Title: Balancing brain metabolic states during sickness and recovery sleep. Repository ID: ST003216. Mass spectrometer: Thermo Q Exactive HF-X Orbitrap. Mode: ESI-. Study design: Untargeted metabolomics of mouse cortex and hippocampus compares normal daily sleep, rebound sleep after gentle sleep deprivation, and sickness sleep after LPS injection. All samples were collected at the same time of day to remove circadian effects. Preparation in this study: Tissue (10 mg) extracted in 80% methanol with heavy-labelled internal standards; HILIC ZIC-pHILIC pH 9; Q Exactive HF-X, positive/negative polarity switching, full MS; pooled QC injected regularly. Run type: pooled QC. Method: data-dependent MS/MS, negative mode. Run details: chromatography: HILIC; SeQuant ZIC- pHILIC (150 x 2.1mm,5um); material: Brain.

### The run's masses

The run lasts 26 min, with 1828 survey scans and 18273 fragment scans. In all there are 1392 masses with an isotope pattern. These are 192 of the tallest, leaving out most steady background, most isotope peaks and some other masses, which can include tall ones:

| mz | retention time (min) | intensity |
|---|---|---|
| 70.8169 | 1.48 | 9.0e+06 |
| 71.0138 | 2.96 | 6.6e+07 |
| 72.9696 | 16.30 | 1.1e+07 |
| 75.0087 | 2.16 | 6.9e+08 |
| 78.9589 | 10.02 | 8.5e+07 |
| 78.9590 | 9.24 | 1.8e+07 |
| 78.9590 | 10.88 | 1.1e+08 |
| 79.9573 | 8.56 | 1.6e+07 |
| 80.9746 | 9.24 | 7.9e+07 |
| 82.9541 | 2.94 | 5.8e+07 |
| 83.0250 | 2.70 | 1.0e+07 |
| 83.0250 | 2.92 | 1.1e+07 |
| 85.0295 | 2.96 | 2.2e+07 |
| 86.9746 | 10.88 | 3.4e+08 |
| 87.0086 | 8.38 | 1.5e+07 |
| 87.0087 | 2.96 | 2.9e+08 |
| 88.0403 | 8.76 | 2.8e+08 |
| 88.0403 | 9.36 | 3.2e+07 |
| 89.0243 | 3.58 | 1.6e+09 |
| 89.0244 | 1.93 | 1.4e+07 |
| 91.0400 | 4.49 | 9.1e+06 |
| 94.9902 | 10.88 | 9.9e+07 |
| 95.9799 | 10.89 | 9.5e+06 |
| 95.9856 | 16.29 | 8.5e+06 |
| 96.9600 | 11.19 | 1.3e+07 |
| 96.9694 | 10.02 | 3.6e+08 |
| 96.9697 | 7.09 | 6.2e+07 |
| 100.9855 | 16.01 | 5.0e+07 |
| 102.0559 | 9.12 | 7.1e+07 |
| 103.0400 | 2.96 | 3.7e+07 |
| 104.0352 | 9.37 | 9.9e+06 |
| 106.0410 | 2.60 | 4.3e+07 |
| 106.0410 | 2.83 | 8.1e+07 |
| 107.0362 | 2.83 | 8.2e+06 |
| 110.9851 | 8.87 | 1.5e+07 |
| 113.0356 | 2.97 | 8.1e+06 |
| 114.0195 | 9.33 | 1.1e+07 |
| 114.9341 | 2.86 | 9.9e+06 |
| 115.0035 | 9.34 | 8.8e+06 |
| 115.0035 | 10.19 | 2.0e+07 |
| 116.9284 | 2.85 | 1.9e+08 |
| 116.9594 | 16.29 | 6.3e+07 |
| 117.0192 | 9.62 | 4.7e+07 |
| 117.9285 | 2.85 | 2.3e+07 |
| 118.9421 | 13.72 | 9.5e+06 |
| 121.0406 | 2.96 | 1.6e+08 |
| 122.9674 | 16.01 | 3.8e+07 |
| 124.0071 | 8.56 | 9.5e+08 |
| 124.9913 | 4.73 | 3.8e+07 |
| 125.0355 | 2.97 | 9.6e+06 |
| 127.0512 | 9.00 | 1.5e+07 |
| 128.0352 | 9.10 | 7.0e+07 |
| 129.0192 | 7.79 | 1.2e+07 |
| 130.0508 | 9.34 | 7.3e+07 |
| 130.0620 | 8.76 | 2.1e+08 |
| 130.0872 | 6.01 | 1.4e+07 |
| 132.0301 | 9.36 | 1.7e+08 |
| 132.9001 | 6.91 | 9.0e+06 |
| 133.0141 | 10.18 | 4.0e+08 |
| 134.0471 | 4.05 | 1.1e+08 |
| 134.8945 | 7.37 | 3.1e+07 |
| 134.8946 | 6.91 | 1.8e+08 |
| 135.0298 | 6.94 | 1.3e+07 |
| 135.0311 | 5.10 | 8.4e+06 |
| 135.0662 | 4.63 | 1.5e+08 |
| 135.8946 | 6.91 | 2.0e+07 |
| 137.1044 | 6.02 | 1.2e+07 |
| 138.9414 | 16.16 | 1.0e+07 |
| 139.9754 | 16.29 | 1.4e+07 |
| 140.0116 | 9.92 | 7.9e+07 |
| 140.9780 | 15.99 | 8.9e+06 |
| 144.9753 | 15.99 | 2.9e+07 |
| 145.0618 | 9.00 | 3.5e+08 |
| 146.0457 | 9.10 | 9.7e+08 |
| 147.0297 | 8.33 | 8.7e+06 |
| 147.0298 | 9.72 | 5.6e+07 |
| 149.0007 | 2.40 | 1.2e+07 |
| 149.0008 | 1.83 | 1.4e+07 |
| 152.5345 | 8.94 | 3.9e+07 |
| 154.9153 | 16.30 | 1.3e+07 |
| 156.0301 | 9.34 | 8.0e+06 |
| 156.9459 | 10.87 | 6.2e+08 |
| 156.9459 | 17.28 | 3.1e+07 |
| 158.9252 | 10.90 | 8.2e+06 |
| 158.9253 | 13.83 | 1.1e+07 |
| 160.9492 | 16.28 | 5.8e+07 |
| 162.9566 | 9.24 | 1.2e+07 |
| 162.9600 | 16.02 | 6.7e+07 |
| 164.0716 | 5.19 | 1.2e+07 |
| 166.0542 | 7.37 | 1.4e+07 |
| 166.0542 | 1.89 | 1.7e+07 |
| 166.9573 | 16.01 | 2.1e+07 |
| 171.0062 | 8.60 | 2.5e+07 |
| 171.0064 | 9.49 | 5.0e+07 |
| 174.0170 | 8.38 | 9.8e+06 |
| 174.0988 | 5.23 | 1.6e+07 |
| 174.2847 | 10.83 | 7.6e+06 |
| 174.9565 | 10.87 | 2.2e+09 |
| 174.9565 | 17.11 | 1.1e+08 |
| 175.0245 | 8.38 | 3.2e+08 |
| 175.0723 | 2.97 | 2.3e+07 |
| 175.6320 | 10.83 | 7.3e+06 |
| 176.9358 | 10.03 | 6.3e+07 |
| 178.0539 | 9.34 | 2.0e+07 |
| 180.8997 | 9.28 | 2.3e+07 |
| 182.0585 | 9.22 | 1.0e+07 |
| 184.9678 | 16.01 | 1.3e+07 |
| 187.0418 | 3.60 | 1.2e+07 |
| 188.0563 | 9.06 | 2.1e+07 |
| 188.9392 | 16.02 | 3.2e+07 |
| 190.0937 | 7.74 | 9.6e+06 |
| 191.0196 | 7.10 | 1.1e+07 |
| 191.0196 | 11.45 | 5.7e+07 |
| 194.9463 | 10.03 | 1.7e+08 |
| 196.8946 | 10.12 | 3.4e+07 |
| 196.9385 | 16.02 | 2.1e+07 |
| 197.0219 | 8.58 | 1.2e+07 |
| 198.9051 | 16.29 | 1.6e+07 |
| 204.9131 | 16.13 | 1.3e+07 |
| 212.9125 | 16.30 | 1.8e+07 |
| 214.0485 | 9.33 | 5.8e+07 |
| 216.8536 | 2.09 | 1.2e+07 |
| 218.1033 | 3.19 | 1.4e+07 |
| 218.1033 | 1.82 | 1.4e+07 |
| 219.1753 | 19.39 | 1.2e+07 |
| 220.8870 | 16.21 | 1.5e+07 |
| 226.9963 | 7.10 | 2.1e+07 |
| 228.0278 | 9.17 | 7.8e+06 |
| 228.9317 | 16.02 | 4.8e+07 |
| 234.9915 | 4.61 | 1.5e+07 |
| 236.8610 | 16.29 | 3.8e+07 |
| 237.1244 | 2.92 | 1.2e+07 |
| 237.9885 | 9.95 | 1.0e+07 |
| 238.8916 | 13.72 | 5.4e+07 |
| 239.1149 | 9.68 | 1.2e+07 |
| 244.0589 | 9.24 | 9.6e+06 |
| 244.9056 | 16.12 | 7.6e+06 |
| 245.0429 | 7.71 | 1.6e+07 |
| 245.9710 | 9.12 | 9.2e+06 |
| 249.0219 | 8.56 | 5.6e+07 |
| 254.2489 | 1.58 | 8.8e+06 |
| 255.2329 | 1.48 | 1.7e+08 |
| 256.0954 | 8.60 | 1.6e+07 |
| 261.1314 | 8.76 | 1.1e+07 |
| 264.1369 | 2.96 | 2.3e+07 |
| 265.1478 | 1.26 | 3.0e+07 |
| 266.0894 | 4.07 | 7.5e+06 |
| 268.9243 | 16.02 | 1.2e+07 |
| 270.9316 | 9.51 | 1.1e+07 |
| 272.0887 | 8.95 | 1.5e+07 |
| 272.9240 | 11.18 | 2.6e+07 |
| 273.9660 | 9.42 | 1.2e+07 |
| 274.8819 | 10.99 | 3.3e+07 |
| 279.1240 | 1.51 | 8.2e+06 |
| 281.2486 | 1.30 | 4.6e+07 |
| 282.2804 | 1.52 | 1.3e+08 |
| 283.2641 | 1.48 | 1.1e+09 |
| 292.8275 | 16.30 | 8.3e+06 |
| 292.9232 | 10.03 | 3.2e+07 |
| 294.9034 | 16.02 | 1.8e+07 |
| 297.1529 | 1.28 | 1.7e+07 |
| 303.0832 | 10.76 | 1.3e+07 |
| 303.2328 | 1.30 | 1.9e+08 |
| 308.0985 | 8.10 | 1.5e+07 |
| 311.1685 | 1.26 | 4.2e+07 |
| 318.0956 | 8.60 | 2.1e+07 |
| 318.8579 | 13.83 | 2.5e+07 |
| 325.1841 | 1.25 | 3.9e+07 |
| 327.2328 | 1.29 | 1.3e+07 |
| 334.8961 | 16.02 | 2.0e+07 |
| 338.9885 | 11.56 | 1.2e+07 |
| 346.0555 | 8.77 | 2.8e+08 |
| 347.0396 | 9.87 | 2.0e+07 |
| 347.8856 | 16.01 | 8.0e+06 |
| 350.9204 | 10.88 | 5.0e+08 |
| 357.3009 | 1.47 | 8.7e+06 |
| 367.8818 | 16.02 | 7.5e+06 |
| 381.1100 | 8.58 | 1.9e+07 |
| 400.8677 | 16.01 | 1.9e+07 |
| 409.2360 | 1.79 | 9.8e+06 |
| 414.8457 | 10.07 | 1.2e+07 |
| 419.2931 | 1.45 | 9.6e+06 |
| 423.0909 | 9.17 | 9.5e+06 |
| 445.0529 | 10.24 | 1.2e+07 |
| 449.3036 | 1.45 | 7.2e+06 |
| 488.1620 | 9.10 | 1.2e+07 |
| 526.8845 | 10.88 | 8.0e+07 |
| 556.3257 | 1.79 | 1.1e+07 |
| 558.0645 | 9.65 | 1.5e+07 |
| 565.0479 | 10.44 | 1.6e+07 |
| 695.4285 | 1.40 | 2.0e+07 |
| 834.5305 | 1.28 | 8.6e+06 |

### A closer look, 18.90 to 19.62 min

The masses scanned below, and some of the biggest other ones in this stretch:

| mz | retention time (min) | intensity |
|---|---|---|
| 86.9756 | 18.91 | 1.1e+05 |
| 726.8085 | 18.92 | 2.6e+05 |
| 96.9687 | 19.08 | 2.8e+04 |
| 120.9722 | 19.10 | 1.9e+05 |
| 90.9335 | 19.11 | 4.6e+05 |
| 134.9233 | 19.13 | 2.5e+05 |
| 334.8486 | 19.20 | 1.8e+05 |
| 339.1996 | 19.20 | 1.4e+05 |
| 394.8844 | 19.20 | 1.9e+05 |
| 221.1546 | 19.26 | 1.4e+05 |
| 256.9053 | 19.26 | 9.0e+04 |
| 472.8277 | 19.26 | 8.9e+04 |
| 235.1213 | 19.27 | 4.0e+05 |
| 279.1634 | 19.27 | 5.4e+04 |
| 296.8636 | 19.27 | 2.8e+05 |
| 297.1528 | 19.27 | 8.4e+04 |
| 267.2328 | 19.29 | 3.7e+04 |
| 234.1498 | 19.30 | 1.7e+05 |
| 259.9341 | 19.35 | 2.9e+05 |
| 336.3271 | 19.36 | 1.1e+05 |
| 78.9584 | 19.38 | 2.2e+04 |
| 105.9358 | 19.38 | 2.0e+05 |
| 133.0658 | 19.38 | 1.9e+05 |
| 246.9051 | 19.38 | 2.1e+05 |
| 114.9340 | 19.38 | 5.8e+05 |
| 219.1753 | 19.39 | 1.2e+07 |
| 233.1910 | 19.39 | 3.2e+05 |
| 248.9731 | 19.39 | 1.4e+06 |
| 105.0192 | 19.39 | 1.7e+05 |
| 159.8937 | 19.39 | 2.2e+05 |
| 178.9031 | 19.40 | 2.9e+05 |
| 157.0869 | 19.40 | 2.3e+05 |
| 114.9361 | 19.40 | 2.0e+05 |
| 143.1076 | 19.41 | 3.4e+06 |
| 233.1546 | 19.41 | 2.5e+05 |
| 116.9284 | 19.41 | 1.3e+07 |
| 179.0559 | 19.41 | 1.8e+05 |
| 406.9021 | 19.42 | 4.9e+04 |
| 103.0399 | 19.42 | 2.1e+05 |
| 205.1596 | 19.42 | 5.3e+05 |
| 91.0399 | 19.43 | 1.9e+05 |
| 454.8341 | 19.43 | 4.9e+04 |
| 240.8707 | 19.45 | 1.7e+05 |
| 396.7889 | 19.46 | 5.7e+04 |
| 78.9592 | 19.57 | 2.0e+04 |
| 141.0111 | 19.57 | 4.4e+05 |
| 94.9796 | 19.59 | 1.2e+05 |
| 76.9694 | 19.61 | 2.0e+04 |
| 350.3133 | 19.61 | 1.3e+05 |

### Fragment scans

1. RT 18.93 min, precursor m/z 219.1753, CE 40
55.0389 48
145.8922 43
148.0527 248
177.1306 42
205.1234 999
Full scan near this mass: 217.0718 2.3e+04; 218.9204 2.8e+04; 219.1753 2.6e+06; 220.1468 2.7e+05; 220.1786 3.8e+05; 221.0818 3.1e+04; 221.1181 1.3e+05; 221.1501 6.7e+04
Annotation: Tentative composition C15H23O-. Much of the strong signal is not assigned to this ion.

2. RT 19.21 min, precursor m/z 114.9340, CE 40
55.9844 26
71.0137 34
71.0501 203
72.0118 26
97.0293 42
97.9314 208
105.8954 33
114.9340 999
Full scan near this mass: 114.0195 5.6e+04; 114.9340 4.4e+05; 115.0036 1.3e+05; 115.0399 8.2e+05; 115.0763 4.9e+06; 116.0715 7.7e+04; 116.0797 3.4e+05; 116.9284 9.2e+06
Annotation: No confident formula. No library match. The spectrum may be mixed.

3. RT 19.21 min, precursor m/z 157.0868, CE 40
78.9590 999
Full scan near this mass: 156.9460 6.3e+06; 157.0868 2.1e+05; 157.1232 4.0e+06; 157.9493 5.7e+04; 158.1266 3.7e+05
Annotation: Reads as inorganic or metal-containing ion. A better scan would help confirm this. (p = 0.78) The spectrum may be mixed.

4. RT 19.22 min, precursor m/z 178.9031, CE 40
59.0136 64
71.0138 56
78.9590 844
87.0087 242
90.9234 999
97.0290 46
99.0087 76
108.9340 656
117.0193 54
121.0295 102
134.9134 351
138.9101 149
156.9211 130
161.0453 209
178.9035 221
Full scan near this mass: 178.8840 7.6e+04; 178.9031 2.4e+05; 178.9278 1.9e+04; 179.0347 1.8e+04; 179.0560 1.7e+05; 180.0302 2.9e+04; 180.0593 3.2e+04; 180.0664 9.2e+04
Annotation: Neutral losses: CO2 to 134.9134. No confident formula. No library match. The spectrum may be mixed.

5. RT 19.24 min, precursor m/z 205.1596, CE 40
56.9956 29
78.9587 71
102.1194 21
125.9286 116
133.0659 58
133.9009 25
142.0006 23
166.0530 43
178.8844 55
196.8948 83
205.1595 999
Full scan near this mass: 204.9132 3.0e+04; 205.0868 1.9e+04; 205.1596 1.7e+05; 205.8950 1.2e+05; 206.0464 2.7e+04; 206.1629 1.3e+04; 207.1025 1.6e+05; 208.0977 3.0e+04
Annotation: Tentative composition C14H21O-. This spectrum alone may not be enough to confirm it.

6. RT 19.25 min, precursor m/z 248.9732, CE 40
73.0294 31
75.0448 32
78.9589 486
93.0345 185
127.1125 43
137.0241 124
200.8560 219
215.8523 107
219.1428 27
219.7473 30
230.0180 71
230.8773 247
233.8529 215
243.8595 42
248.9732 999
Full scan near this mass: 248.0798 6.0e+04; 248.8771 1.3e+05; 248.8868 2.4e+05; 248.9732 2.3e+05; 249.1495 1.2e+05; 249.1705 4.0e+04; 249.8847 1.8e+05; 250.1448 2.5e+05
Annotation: No confident formula. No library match. The spectrum may be mixed.

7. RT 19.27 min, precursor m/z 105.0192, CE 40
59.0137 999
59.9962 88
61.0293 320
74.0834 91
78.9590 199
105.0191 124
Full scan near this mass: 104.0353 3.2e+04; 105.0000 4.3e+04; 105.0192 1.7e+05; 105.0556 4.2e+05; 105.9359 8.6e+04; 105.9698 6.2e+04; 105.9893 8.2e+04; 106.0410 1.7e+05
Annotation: Ion formula C3H5O4-; adduct and structure open. (p = 1.00).
Fragment ions: 59.0137 C2H3O2- (loss of CH2O2); 61.0293 C2H5O2- (loss of CO2); 105.0191 precursor

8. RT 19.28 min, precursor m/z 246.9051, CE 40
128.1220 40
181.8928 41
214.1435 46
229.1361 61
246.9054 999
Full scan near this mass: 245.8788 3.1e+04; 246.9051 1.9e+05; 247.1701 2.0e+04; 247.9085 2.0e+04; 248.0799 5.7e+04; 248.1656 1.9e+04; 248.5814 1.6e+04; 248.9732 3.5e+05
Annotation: Tentative composition C8Cl3N2O-. What was isolated is the M+2 isotope of that ion.

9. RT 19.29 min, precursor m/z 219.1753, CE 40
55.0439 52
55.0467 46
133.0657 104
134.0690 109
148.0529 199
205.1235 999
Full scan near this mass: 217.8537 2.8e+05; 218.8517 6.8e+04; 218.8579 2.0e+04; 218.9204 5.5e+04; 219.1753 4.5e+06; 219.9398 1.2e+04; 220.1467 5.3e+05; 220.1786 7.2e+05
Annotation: Tentative composition C15H23O-. Much of the strong signal is not assigned to this ion.

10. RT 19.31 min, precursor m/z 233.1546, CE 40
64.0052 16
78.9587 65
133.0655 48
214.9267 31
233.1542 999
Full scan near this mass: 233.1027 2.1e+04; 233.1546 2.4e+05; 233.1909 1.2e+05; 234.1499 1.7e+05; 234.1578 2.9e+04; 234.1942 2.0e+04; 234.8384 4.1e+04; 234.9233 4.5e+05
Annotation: C15H21O2-; most likely C15H22O2 as [M-H]-. No structure assigned.

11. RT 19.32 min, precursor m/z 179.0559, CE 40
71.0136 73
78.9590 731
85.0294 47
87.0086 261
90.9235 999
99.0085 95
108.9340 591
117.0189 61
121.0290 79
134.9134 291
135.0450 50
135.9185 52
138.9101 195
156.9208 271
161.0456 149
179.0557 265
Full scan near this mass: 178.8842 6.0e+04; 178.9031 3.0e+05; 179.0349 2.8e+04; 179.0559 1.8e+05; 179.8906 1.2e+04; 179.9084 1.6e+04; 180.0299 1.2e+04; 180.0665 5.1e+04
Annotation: Ion formula C6H11O6-; adduct and structure open. Much of the strong signal is not assigned to this ion. The spectrum may be mixed.

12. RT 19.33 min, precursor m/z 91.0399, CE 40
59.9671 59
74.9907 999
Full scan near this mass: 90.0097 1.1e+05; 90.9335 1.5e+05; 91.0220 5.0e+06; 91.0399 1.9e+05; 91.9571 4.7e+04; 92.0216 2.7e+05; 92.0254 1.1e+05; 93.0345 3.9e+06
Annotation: Tentative composition C3H7O3-. This ion alone may not settle the call. Much of the strong signal is not assigned to this ion. The spectrum may be mixed.

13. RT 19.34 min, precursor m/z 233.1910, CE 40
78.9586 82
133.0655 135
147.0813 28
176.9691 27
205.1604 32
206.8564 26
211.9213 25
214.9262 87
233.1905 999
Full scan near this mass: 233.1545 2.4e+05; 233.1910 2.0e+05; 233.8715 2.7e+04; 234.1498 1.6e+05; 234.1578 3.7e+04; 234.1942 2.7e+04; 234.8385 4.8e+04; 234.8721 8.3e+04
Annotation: C16H25O-; most likely C16H26O as [M-H]-. No structure assigned. The spectrum may be mixed.

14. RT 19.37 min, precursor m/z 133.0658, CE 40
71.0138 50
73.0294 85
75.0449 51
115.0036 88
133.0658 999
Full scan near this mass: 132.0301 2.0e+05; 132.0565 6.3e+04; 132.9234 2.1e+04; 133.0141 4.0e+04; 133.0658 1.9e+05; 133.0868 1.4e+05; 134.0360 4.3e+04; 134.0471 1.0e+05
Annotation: Elutes with scan 9, whose fragments include this mass, so it may be a piece broken off in the ion source. Going by this scan only: Ion formula C9H9O-; adduct and structure open. The spectrum may be mixed.

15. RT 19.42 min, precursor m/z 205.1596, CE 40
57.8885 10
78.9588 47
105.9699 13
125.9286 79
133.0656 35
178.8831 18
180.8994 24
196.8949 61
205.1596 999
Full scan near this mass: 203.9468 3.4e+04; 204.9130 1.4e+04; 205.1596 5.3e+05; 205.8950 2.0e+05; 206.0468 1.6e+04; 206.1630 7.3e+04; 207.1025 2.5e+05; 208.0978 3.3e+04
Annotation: Tentative composition C14H21O-. This spectrum alone may not be enough to confirm it.

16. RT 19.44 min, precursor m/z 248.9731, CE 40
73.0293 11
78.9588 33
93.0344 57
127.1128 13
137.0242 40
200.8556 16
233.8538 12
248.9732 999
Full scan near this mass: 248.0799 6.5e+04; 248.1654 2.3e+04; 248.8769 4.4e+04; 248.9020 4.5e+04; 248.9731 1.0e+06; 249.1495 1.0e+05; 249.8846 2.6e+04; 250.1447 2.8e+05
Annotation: No confident formula. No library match.

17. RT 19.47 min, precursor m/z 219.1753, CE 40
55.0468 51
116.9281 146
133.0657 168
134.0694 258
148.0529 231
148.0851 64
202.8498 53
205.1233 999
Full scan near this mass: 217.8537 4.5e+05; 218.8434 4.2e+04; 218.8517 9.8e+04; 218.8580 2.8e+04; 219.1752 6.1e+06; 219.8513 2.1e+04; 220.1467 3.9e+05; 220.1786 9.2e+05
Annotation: Tentative composition C15H23O-. Much of the strong signal is not assigned to this ion.

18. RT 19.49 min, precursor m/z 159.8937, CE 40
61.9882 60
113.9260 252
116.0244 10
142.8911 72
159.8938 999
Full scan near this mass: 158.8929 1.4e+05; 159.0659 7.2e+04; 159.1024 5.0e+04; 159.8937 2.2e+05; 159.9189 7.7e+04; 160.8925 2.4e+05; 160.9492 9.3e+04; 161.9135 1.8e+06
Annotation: Reads as inorganic or metal-containing ion. (p = 0.80)

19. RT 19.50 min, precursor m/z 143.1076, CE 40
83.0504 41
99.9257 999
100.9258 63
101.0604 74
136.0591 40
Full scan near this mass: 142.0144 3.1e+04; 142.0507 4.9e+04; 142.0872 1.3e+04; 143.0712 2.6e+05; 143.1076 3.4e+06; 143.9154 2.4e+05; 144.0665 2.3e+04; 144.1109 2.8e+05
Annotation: C8H15O2-; most likely C8H16O2 as [M-H]-. No structure assigned. Much of the strong signal is not assigned to this ion.

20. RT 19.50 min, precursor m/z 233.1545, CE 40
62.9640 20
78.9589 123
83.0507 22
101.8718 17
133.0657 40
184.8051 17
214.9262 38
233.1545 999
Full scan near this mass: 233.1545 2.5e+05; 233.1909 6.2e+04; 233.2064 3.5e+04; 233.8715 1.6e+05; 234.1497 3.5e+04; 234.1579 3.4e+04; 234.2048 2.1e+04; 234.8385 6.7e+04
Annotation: Tentative composition C15H21O2-.

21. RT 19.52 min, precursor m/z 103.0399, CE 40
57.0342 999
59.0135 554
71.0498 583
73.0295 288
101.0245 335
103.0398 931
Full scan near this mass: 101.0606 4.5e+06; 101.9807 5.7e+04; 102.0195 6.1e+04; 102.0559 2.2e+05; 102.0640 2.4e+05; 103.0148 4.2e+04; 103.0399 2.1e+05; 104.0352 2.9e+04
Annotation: Ion formula C4H7O3-; adduct and structure open. (p = 1.00).
Fragment ions: 57.0342 C3H5O- (loss of CH2O2); 59.0135 C2H3O2- (loss of C2H4O); 73.0295 C3H5O2- (loss of CH2O); 103.0398 precursor

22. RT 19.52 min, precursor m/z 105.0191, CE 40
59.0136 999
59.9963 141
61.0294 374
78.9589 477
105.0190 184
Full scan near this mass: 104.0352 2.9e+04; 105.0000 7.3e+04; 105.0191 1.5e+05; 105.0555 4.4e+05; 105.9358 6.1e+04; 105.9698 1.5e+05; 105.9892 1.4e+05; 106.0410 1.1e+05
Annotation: Ion formula C3H5O4-; adduct and structure open. (p = 1.00).
Fragment ions: 59.0136 C2H3O2- (loss of CH2O2); 61.0294 C2H5O2- (loss of CO2); 105.0190 precursor

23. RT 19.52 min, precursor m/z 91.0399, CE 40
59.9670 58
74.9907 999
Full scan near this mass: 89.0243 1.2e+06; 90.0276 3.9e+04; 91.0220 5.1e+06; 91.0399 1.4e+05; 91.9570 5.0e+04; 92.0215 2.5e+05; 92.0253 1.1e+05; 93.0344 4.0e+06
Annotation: Tentative composition C3H7O3-. This ion alone may not settle the call. Much of the strong signal is not assigned to this ion. The spectrum may be mixed.

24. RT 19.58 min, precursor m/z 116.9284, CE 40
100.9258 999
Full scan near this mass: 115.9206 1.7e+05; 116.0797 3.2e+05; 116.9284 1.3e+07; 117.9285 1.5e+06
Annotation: Reads as inorganic or metal-containing ion. A better scan would help confirm this. (p = 0.78)

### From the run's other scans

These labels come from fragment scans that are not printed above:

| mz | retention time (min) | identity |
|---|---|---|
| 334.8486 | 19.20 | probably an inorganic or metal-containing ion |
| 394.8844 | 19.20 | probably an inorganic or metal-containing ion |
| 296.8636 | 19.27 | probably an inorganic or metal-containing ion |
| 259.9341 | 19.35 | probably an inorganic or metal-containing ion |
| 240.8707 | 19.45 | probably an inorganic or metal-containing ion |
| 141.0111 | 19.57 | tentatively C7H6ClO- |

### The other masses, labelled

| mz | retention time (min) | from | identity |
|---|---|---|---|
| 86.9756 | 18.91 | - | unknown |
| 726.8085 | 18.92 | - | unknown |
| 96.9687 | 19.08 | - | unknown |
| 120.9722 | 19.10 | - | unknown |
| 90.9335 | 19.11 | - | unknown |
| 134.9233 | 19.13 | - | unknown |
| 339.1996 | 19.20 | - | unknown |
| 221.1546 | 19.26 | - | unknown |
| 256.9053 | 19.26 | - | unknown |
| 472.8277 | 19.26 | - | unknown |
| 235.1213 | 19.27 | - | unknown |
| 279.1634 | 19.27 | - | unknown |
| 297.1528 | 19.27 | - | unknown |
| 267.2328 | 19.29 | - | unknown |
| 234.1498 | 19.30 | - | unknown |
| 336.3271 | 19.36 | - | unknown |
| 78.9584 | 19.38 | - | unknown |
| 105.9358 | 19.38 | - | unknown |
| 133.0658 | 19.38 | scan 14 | probably C9H9O- (the spectrum may be mixed) |
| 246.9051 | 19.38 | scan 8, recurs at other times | perhaps an isotope peak of C8Cl3N2O- (perhaps background, or a peak's tail) |
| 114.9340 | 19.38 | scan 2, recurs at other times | unknown (perhaps background, or a peak's tail) |
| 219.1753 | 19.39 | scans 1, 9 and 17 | tentatively C15H23O- (the spectrum may be mixed) |
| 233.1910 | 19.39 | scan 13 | probably C16H26O [M-H]- (the spectrum may be mixed) |
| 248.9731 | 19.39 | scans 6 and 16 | unknown |
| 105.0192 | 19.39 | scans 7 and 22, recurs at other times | C3H5O4- (perhaps background, or a peak's tail) |
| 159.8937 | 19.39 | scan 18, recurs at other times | probably an inorganic or metal-containing ion (perhaps background, or a peak's tail) |
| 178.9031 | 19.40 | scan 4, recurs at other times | unknown (perhaps background, or a peak's tail) |
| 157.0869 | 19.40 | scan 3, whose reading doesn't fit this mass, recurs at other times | unknown (perhaps background, or a peak's tail) |
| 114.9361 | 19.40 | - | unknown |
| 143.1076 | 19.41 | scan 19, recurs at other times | probably C8H16O2 [M-H]- (the spectrum may be mixed) (perhaps background, or a peak's tail) |
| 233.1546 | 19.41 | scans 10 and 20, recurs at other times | probably C15H22O2 [M-H]- (perhaps background, or a peak's tail) |
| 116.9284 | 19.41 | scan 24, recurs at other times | probably an inorganic or metal-containing ion (perhaps background, or a peak's tail) |
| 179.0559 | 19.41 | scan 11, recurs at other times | probably C6H11O6- (the spectrum may be mixed) (perhaps background, or a peak's tail) |
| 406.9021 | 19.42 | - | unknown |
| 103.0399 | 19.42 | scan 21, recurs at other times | C4H7O3- (perhaps background, or a peak's tail) |
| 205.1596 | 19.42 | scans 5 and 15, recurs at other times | tentatively C14H21O- (perhaps background, or a peak's tail) |
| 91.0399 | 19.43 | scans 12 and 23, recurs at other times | tentatively C3H7O3- (the spectrum may be mixed) (perhaps background, or a peak's tail) |
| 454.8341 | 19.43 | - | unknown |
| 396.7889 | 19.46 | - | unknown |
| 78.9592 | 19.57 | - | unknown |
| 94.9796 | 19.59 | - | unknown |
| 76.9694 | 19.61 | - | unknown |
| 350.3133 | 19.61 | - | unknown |